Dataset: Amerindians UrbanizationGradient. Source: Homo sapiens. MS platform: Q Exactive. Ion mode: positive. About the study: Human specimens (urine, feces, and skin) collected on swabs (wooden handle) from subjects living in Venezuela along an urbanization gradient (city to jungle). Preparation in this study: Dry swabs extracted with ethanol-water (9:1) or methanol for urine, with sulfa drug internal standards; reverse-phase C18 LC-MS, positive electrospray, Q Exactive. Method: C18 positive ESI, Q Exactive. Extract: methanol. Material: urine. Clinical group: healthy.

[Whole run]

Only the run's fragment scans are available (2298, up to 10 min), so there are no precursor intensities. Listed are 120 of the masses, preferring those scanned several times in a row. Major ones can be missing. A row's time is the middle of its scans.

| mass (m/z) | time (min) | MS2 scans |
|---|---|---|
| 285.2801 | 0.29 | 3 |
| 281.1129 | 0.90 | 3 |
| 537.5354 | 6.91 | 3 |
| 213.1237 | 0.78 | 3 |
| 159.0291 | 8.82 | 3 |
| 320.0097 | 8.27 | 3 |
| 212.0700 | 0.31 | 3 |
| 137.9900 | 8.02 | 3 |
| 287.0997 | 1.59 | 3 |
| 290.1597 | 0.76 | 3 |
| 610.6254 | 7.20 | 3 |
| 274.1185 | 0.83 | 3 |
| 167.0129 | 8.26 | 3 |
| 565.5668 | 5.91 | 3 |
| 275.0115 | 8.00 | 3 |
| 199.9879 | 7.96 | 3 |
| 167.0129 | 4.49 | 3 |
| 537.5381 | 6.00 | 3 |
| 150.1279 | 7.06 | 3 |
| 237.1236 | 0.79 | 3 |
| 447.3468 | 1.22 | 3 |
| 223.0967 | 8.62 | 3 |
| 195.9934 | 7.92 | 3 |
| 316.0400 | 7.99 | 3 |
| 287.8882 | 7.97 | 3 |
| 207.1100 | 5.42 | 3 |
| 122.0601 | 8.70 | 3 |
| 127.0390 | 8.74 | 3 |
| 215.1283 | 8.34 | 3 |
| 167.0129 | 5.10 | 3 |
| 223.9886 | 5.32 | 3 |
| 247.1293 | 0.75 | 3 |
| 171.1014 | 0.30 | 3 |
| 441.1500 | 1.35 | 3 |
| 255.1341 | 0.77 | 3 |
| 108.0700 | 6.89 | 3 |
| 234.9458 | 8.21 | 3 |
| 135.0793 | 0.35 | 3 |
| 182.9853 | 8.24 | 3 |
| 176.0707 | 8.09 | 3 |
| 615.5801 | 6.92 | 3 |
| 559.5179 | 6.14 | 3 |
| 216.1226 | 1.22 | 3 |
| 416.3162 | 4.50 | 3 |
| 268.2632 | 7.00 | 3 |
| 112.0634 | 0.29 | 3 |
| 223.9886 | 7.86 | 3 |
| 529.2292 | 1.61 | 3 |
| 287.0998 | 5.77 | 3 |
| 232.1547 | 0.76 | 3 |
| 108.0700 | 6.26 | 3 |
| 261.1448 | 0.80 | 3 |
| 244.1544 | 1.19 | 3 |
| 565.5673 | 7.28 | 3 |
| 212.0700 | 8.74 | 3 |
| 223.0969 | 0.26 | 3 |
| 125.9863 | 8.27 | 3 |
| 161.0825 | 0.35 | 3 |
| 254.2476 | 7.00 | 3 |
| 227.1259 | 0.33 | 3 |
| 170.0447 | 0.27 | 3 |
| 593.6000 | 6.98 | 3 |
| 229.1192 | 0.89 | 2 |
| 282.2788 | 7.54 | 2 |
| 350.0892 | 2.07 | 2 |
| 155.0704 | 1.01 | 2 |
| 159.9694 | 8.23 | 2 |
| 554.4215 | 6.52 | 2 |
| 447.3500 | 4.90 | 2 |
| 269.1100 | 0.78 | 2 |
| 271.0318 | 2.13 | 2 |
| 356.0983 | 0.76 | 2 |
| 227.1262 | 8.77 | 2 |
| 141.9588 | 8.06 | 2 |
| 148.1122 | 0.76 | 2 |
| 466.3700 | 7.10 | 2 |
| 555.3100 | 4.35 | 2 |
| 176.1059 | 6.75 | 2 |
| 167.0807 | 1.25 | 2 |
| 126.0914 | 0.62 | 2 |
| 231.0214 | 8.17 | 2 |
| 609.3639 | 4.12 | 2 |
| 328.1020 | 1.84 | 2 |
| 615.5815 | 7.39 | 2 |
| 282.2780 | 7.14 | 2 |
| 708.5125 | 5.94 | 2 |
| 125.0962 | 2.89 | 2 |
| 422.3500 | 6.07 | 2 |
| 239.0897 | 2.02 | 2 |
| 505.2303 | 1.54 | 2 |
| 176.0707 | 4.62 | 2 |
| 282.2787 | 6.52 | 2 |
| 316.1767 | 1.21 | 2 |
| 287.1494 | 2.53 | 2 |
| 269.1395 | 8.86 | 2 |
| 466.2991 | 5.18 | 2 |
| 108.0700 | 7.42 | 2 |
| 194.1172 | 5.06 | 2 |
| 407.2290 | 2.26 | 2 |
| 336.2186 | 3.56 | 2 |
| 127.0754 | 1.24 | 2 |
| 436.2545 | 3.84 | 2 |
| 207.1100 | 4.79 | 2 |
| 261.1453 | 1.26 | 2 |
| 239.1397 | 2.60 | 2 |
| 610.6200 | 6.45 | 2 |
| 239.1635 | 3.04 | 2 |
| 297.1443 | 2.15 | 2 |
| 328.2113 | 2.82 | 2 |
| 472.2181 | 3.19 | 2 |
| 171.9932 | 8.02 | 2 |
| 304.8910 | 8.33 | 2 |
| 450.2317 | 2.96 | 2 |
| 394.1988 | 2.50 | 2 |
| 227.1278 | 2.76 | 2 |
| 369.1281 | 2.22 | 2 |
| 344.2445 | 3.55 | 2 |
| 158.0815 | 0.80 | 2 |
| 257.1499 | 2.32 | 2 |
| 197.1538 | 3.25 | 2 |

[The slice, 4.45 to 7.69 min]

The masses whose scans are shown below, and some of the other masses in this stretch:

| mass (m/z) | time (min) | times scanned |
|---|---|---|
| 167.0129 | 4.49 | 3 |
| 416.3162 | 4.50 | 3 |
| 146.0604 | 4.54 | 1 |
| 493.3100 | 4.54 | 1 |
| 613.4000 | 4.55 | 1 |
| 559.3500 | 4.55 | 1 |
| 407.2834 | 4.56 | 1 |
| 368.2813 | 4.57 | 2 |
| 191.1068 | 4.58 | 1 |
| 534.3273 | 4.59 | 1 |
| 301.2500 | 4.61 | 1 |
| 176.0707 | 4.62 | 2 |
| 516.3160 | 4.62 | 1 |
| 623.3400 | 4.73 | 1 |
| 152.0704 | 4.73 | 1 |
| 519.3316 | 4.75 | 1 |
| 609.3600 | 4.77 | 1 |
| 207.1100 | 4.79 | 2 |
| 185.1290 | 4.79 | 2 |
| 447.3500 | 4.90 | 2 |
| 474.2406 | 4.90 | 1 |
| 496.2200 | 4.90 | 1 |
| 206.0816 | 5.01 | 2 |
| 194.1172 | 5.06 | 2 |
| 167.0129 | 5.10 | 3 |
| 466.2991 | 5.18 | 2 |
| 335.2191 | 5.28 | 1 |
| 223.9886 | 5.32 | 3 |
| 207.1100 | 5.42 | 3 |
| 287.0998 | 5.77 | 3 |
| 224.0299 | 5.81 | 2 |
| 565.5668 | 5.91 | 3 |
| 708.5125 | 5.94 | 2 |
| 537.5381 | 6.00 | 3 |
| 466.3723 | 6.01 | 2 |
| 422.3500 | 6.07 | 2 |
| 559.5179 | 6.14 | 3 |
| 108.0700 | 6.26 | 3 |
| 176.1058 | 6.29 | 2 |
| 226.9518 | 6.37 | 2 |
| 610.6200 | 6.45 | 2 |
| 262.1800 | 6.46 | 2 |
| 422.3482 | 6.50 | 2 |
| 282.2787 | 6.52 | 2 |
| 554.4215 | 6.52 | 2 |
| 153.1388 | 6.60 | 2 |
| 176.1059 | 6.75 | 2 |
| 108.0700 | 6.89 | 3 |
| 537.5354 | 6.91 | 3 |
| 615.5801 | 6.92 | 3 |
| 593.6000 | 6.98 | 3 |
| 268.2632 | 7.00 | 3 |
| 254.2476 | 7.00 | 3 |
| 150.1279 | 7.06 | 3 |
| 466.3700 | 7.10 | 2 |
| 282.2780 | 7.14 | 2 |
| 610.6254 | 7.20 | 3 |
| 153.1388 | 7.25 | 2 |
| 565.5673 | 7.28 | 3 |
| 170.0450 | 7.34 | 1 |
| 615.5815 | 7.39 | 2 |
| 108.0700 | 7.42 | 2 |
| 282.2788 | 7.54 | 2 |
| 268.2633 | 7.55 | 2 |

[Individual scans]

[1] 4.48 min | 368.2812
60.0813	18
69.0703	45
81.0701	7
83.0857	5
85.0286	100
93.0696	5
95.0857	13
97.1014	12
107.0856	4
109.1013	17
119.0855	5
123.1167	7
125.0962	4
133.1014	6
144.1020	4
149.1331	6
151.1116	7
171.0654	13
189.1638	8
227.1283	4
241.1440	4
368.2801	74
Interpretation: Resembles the [M+H]+ spectrum of CAR 18:2 (m/z 424.3421); the precursor differs by -C4H8. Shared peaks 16, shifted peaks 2. So [M+H]+ of C21H37NO4. The scaffold is a hypothesis.
Assigned peaks:
m/z 368.2801 C21H38NO4+ (precursor)
m/z 144.1020 C7H14NO2+
m/z 123.1167 C9H15+
m/z 109.1013 C8H13+
m/z 97.1014 C7H13+
m/z 95.0857 C7H11+
m/z 85.0286 C4H5O2+
m/z 83.0857 C6H11+
m/z 81.0701 C6H9+
m/z 69.0703 C5H9+
m/z 60.0813 C3H10N+

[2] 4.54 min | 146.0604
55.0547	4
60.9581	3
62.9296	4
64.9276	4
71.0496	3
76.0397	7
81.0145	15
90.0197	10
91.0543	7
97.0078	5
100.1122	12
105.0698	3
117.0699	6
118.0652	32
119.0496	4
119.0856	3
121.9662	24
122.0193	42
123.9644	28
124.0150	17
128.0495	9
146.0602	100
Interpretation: Best ion formula, uncertain: C9H8NO+. Much of the strong signal is not assigned to this ion.

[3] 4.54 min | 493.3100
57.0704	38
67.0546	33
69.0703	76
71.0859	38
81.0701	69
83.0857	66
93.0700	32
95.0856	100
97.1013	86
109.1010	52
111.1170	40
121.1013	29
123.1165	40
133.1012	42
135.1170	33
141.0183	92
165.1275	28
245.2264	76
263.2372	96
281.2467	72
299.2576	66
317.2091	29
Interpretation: Candidate ion formulas, none certain: C27H45N2O4S+, score 0.43. Small ions: 135.1170 C10H15+, 133.1012 C10H13+, 123.1165 C9H15+, 121.1013 C9H13+, 111.1170 C8H15+, 109.1010 C8H13+, 97.1013 C7H13+, 95.0856 C7H11+, 93.0700 C7H9+, 83.0857 C6H11+, 81.0701 C6H9+, 71.0859 C5H11+, 69.0703 C5H9+, 67.0546 C5H7+, 57.0704 C4H9+.

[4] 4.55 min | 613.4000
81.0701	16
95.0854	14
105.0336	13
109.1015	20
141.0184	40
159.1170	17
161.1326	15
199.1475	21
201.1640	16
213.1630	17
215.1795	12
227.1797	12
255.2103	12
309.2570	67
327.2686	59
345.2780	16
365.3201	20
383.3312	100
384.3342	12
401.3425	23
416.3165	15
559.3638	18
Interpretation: Candidate ion formulas, none certain: C39H53N2O4+, score 0.11. Small ions: 161.1326 C12H17+, 159.1170 C12H15+, 109.1015 C8H13+, 95.0854 C7H11+, 81.0701 C6H9+.

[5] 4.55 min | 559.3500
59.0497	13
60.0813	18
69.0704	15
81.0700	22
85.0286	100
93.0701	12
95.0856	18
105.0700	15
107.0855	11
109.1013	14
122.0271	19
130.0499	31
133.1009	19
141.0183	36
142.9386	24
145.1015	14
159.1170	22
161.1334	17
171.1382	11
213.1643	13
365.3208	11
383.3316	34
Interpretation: Candidate ion formulas, none certain: C28H52N2O7P+, score 0.39; C30H47N4O6+, score 0.11. Small ions: 171.1382 C10H19O2+, 161.1334 C12H17+, 159.1170 C12H15+, 145.1015 C11H13+, 133.1009 C10H13+, 130.0499 C5H8NO3+, 109.1013 C8H13+, 107.0855 C8H11+, 105.0700 C8H9+, 95.0856 C7H11+, 93.0701 C7H9+, 85.0286 C4H5O2+, 81.0700 C6H9+, 69.0704 C5H9+, 60.0813 C3H10N+, 59.0497 C3H7O+.

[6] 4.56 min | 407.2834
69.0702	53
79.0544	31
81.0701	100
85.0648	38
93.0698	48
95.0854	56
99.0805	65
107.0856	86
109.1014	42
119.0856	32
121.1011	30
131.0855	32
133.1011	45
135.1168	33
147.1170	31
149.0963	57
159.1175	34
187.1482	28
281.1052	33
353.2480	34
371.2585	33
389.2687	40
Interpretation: Small ions: 159.1175 C12H15+, 149.0963 C10H13O+, 147.1170 C11H15+, 135.1168 C10H15+, 133.1011 C10H13+, 131.0855 C10H11+, 121.1011 C9H13+, 119.0856 C9H11+, 109.1014 C8H13+, 107.0856 C8H11+, 95.0854 C7H11+, 93.0698 C7H9+, 81.0701 C6H9+, 79.0544 C6H7+, 69.0702 C5H9+.

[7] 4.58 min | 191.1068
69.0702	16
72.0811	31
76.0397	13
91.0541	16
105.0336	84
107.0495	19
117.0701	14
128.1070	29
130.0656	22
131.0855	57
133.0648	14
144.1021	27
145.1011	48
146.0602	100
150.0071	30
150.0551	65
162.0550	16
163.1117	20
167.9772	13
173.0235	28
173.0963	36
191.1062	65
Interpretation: The ion is C12H15O2+. A better scan would help confirm this.

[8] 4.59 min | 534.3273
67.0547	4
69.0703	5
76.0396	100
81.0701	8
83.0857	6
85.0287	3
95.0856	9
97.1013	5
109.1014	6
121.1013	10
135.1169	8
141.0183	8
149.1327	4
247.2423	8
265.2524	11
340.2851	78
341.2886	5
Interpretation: Ion C26H48NO10+, likely [M+H]+ of C26H47NO10; structure open. Class: Carboxylic acids and derivatives.
Assigned peaks:
m/z 340.2851 C20H38NO3+
m/z 265.2524 C18H33O+
m/z 247.2423 C18H31+
m/z 149.1327 C11H17+
m/z 141.0183 C6H5O4+
m/z 135.1169 C10H15+
m/z 121.1013 C9H13+
m/z 109.1014 C8H13+
m/z 97.1013 C7H13+
m/z 95.0856 C7H11+
m/z 83.0857 C6H11+
m/z 81.0701 C6H9+
m/z 76.0396 C2H6NO2+
m/z 69.0703 C5H9+
m/z 67.0547 C5H7+
Candidates for C26H47NO10 [M+H]+, with the chance of each:
13% CCCCCCC(CCCCCCCCCCC(=O)NCC(=O)O)OC1OC(C(=O)O)C(O)C(O)C1O (in silico)
87% none of these

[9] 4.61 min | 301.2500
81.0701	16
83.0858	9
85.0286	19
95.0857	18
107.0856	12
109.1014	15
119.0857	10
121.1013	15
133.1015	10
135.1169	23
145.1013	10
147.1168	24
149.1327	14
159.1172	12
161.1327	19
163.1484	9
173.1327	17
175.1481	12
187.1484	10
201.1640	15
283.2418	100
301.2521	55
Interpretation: Small ions: 163.1484 C12H19+, 149.1327 C11H17+, 135.1169 C10H15+, 121.1013 C9H13+, 109.1014 C8H13+, 107.0856 C8H11+, 95.0857 C7H11+, 85.0286 C4H5O2+, 83.0858 C6H11+, 81.0701 C6H9+.

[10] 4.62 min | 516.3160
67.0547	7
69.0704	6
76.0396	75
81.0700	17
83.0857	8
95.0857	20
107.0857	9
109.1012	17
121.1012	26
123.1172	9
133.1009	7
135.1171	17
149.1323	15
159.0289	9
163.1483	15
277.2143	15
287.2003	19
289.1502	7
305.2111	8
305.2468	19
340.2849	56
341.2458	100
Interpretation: The ion is C26H46NO9+.
Assigned peaks:
m/z 340.2849 C20H38NO3+
m/z 305.2468 C20H33O2+
m/z 305.2111 C19H29O3+
m/z 163.1483 C12H19+
m/z 159.0289 C6H7O5+
m/z 149.1323 C11H17+
m/z 135.1171 C10H15+
m/z 133.1009 C10H13+
m/z 123.1172 C9H15+
m/z 121.1012 C9H13+
m/z 109.1012 C8H13+
m/z 107.0857 C8H11+
m/z 95.0857 C7H11+
m/z 83.0857 C6H11+
m/z 81.0700 C6H9+
m/z 76.0396 C2H6NO2+
m/z 69.0704 C5H9+
m/z 67.0547 C5H7+

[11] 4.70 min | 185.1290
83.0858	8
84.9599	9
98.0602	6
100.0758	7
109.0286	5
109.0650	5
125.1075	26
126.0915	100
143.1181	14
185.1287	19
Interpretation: Ion C9H17N2O2+, likely [M+H]+ of C9H16N2O2; structure open.
Assigned peaks:
m/z 185.1287 C9H17N2O2+ (precursor)
m/z 143.1181 C7H15N2O+
m/z 126.0915 C7H12NO+
m/z 125.1075 C7H13N2+
m/z 109.0650 C7H9O+
m/z 100.0758 C5H10NO+
m/z 98.0602 C5H8NO+
m/z 83.0858 C6H11+
Candidates for C9H16N2O2 [M+H]+, with the chance of each:
43% N-[3-(2-oxopyrrolidin-1-yl)propyl]acetamide, CC(=O)NCCCN1CCCC1=O
57% none of these

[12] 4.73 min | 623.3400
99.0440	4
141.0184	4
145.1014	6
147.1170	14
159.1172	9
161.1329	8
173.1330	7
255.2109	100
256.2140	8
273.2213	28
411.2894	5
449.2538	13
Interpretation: Ion C33H51O11+, likely [M+H]+ of C33H50O11; structure open. Class: Steroids and steroid derivatives.
Assigned peaks:
m/z 449.2538 C25H37O7+
m/z 411.2894 C27H39O3+
m/z 273.2213 C19H29O+
m/z 255.2109 C19H27+
m/z 173.1330 C13H17+
m/z 161.1329 C12H17+
m/z 159.1172 C12H15+
m/z 147.1170 C11H15+
m/z 145.1014 C11H13+
m/z 99.0440 C5H7O2+
Candidates for C33H50O11 [M+H]+, with the chance of each:
14% CC1C2C(CC3C4CCC5CC(OC6OC(C(=O)O)C(O)C(O)C6O)CCC5(C)C4CCC32C)OC12CCC(C(=O)O)CO2 (in silico)
86% none of these

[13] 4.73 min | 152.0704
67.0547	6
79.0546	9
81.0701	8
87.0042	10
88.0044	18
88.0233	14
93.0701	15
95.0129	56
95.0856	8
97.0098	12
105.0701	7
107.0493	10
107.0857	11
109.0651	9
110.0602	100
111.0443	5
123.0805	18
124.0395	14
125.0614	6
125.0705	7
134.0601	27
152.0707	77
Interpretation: Ion C8H10NO2+, likely [M+H]+ of C8H9NO2; structure open.
Assigned peaks:
m/z 152.0707 C8H10NO2+ (precursor)
m/z 134.0601 C8H8NO+
m/z 124.0395 C6H6NO2+
m/z 111.0443 C6H7O2+
m/z 110.0602 C6H8NO+
m/z 109.0651 C7H9O+
m/z 107.0493 C7H7O+
m/z 95.0129 C5H3O2+
m/z 93.0701 C7H9+
m/z 81.0701 C6H9+
m/z 79.0546 C6H7+
m/z 67.0547 C5H7+
Candidates for C8H9NO2 [M+H]+, with the chance of each:
18% Acetaminophen, CC(=O)Nc1ccc(O)cc1
11% 1,2,3,6-Tetrahydrophthalimide, O=C1NC(=O)C2CC=CCC12
5% 2-Acetamidophenol, CC(=O)Nc1ccccc1O
66% none of these

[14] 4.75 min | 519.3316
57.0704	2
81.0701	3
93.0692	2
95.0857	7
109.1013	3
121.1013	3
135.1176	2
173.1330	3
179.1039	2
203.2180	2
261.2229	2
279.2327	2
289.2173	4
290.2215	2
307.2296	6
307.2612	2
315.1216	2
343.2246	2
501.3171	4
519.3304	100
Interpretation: Best ion formula, uncertain: C30H47O7+.
Assigned peaks:
m/z 519.3304 C30H47O7+ (precursor)
m/z 289.2173 C19H29O2+
m/z 279.2327 C18H31O2+
m/z 261.2229 C18H29O+
m/z 173.1330 C13H17+
m/z 135.1176 C10H15+
m/z 121.1013 C9H13+
m/z 109.1013 C8H13+
m/z 95.0857 C7H11+
m/z 93.0692 C7H9+
m/z 81.0701 C6H9+
m/z 57.0704 C4H9+
Candidates for C30H46O7 [M+H]+, with the chance of each:
10% CC1(C)CCC2(C)CCC3(C)C(=CCC4C5(C)CC(O)C(O)C(C(=O)O)(C(=O)O)C5CCC43C)C2C1O
8% CC(C)C1CCC2C1(C)CCC1(C)C3=CCC4C(C)(C(=O)O)C(O)C(O)C(O)C4(C(=O)O)C3CCC21C
4% CC1(C)CCC2(C(=O)O)CCC3(C)C(=CCC4C5(C)CC(O)C(O)(O)C(C)(C(=O)O)C5CCC43C)C2C1
4% CC1(C)CCC2(C(=O)O)CCC3=C(C(CO)CC4C3(C)CCC3C4(C)CC(O)C(O)C3(C)C(=O)O)C2C1
74% none of these

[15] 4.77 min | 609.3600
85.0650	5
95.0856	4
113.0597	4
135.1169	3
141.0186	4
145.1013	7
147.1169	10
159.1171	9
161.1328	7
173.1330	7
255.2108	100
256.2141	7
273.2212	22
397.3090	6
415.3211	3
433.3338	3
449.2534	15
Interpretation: Ion C33H53O10+, likely [M+H]+ of C33H52O10; structure open.
Assigned peaks:
m/z 449.2534 C25H37O7+
m/z 397.3090 C27H41O2+
m/z 273.2212 C19H29O+
m/z 255.2108 C19H27+
m/z 173.1330 C13H17+
m/z 161.1328 C12H17+
m/z 159.1171 C12H15+
m/z 147.1169 C11H15+
m/z 145.1013 C11H13+
m/z 141.0186 C6H5O4+
m/z 113.0597 C6H9O2+
m/z 85.0650 C5H9O+

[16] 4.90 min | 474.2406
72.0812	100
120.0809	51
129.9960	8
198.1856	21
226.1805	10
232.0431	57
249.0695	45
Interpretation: Small ions: 120.0809 C8H10N+, 72.0812 C4H10N+.

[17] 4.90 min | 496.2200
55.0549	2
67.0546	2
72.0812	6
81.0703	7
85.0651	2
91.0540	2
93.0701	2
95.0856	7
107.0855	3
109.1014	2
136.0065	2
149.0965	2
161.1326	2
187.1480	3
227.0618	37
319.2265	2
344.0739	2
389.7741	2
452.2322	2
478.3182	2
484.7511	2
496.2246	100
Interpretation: Candidate ion formulas, none certain: C21H38NO10S+, score 0.34. Small ions: 161.1326 C12H17+, 149.0965 C10H13O+, 107.0855 C8H11+, 95.0856 C7H11+, 93.0701 C7H9+, 81.0703 C6H9+, 72.0812 C4H10N+, 67.0546 C5H7+, 55.0549 C4H7+.

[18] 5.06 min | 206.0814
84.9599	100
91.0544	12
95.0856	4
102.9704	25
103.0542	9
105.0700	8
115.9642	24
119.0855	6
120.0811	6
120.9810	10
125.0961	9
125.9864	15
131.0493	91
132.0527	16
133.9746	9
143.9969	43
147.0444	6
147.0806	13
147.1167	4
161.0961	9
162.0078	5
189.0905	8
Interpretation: The ion is C11H12NO3+. Much of the strong signal is not assigned to this ion.

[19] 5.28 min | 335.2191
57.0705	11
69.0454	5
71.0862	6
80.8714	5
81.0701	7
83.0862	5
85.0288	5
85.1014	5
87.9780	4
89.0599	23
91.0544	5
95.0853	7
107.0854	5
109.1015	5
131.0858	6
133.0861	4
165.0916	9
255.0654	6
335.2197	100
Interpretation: The ion is C18H32NaO4+. This ion alone may not settle the call.
Assigned peaks:
m/z 335.2197 C18H32NaO4+ (precursor)
m/z 165.0916 C10H13O2+
m/z 131.0858 C10H11+
m/z 109.1015 C8H13+
m/z 107.0854 C8H11+
m/z 95.0853 C7H11+
m/z 91.0544 C7H7+
m/z 85.1014 C6H13+
m/z 85.0288 C4H5O2+
m/z 83.0862 C6H11+
m/z 81.0701 C6H9+
m/z 71.0862 C5H11+
m/z 57.0705 C4H9+

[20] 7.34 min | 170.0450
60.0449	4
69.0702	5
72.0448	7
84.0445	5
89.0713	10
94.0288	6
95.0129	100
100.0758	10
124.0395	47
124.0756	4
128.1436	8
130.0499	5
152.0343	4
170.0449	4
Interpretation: [M+H]+ of C7H7NO4; probably N-(2-furoyl)glycine, O=C(O)CNC(=O)c1ccco1 or a near isomer. Class: Carboxylic acids and derivatives.
Assigned peaks:
m/z 170.0449 C7H8NO4+ (precursor)
m/z 152.0343 C7H6NO3+
m/z 124.0395 C6H6NO2+
m/z 95.0129 C5H3O2+
m/z 94.0288 C5H4NO+
m/z 84.0445 C4H6NO+
m/z 72.0448 C3H6NO+
Candidates for C7H7NO4 [M+H]+, with the chance of each:
46% N-(2-furoyl)glycine, O=C(O)CNC(=O)c1ccco1
54% none of these

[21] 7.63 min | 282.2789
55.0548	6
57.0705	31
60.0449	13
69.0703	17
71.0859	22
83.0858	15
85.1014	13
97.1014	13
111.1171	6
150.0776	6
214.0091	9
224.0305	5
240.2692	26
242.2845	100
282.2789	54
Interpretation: Best ion formula, uncertain: C18H36NO+.
Assigned peaks:
m/z 282.2789 C18H36NO+ (precursor)
m/z 240.2692 C16H34N+
m/z 111.1171 C8H15+
m/z 97.1014 C7H13+
m/z 85.1014 C6H13+
m/z 83.0858 C6H11+
m/z 71.0859 C5H11+
m/z 69.0703 C5H9+
m/z 60.0449 C2H6NO+
m/z 57.0705 C4H9+
m/z 55.0548 C4H7+
Candidates for C18H37NO2 [M+H-H2O]+, with the chance of each:
13% N-[(2S,3R)-3-hydroxyhexadecan-2-yl]acetamide, CCCCCCCCCCCCCC(O)C(C)NC(C)=O
5% N-(16-hydroxyhexadecyl)acetamide, CC(=O)NCCCCCCCCCCCCCCCCO
3% N-(1-hydroxyhexadecan-2-yl)acetamide, CCCCCCCCCCCCCCC(CO)NC(C)=O
79% none of these

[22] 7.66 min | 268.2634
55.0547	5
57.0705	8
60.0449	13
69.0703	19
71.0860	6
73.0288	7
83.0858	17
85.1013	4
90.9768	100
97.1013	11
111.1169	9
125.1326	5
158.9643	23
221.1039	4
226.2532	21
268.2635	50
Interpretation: Best ion formula, uncertain: C17H34NO+.

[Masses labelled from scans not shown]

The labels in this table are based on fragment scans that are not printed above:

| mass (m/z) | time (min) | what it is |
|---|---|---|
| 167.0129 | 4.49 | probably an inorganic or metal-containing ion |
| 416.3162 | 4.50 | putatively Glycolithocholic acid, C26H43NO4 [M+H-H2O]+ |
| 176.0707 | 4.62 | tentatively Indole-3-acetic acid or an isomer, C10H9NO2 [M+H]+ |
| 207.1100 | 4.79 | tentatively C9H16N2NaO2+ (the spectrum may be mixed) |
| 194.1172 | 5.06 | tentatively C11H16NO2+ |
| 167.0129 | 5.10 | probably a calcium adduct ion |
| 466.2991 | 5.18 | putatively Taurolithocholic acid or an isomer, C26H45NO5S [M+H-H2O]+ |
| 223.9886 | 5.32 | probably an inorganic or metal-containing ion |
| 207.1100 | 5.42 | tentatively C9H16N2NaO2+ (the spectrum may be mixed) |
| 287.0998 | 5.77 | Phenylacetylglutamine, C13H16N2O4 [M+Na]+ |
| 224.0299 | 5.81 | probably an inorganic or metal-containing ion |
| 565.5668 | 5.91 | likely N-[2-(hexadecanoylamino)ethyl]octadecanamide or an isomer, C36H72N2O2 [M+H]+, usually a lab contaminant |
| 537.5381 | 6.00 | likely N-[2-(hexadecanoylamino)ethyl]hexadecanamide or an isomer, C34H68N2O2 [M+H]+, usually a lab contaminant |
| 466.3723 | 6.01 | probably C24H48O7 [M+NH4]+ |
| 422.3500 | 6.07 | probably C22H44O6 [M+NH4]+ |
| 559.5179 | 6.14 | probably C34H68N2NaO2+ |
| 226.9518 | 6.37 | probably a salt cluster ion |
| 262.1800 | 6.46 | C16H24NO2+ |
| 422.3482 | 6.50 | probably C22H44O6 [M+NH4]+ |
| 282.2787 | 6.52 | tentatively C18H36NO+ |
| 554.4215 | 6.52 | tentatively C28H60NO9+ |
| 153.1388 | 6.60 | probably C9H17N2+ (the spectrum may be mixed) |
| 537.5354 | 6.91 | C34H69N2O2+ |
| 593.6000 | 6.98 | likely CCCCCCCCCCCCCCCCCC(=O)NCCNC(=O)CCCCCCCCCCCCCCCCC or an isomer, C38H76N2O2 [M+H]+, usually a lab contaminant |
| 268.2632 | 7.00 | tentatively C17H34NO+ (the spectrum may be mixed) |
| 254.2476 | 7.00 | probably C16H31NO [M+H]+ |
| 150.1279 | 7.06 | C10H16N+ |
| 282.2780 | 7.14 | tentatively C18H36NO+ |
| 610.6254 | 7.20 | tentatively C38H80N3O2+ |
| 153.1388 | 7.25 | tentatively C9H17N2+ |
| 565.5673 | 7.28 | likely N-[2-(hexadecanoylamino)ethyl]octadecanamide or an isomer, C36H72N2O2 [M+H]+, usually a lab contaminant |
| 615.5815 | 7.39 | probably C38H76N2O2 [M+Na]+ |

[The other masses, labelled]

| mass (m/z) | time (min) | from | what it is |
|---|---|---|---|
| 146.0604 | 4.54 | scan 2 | tentatively C9H8NO+ (the spectrum may be mixed) |
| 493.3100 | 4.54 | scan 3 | unknown |
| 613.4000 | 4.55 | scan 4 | unknown |
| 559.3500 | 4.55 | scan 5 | unknown |
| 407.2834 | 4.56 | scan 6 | unknown |
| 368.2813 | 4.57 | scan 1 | probably C21H37NO4 [M+H]+ |
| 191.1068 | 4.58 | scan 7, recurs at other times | probably C12H15O2+ (perhaps background, or a peak's tail) |
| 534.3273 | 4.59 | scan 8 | probably C26H47NO10 [M+H]+ |
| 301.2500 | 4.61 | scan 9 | unknown |
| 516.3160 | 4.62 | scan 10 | C26H46NO9+ |
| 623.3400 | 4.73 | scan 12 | probably C33H50O11 [M+H]+ |
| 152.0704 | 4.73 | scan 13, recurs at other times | probably C8H9NO2 [M+H]+ (perhaps background, or a peak's tail) |
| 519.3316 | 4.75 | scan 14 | tentatively C30H47O7+ |
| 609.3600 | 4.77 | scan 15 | probably C33H52O10 [M+H]+ |
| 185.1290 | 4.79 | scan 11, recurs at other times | probably C9H16N2O2 [M+H]+ (perhaps background, or a peak's tail) |
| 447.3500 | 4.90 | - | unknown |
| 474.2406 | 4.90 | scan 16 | unknown |
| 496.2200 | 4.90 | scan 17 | unknown |
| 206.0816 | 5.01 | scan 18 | probably C11H12NO3+ (the spectrum may be mixed) |
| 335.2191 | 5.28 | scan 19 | probably C18H32NaO4+ |
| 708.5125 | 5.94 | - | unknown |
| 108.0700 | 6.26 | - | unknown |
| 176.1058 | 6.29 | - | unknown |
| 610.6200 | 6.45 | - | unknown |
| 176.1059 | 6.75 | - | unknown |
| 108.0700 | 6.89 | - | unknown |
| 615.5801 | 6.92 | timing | probably [M+Na]+ of the molecule that gives 593.6000 (C38H76N2O2), usually a lab contaminant |
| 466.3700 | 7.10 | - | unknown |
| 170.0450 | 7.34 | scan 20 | likely N-(2-furoyl)glycine or an isomer, C7H7NO4 [M+H]+ |
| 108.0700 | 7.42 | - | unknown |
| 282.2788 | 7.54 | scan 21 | tentatively C18H36NO+ |
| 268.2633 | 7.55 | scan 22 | tentatively C17H34NO+ |

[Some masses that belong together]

- At 6.98 min, 2 masses probably come from one molecule, likely CCCCCCCCCCCCCCCCCC(=O)NCCNC(=O)CCCCCCCCCCCCCCCCC or an isomer (C38H76N2O2), usually a lab contaminant: 593.6000 [M+H]+ and 615.5801 [M+Na]+.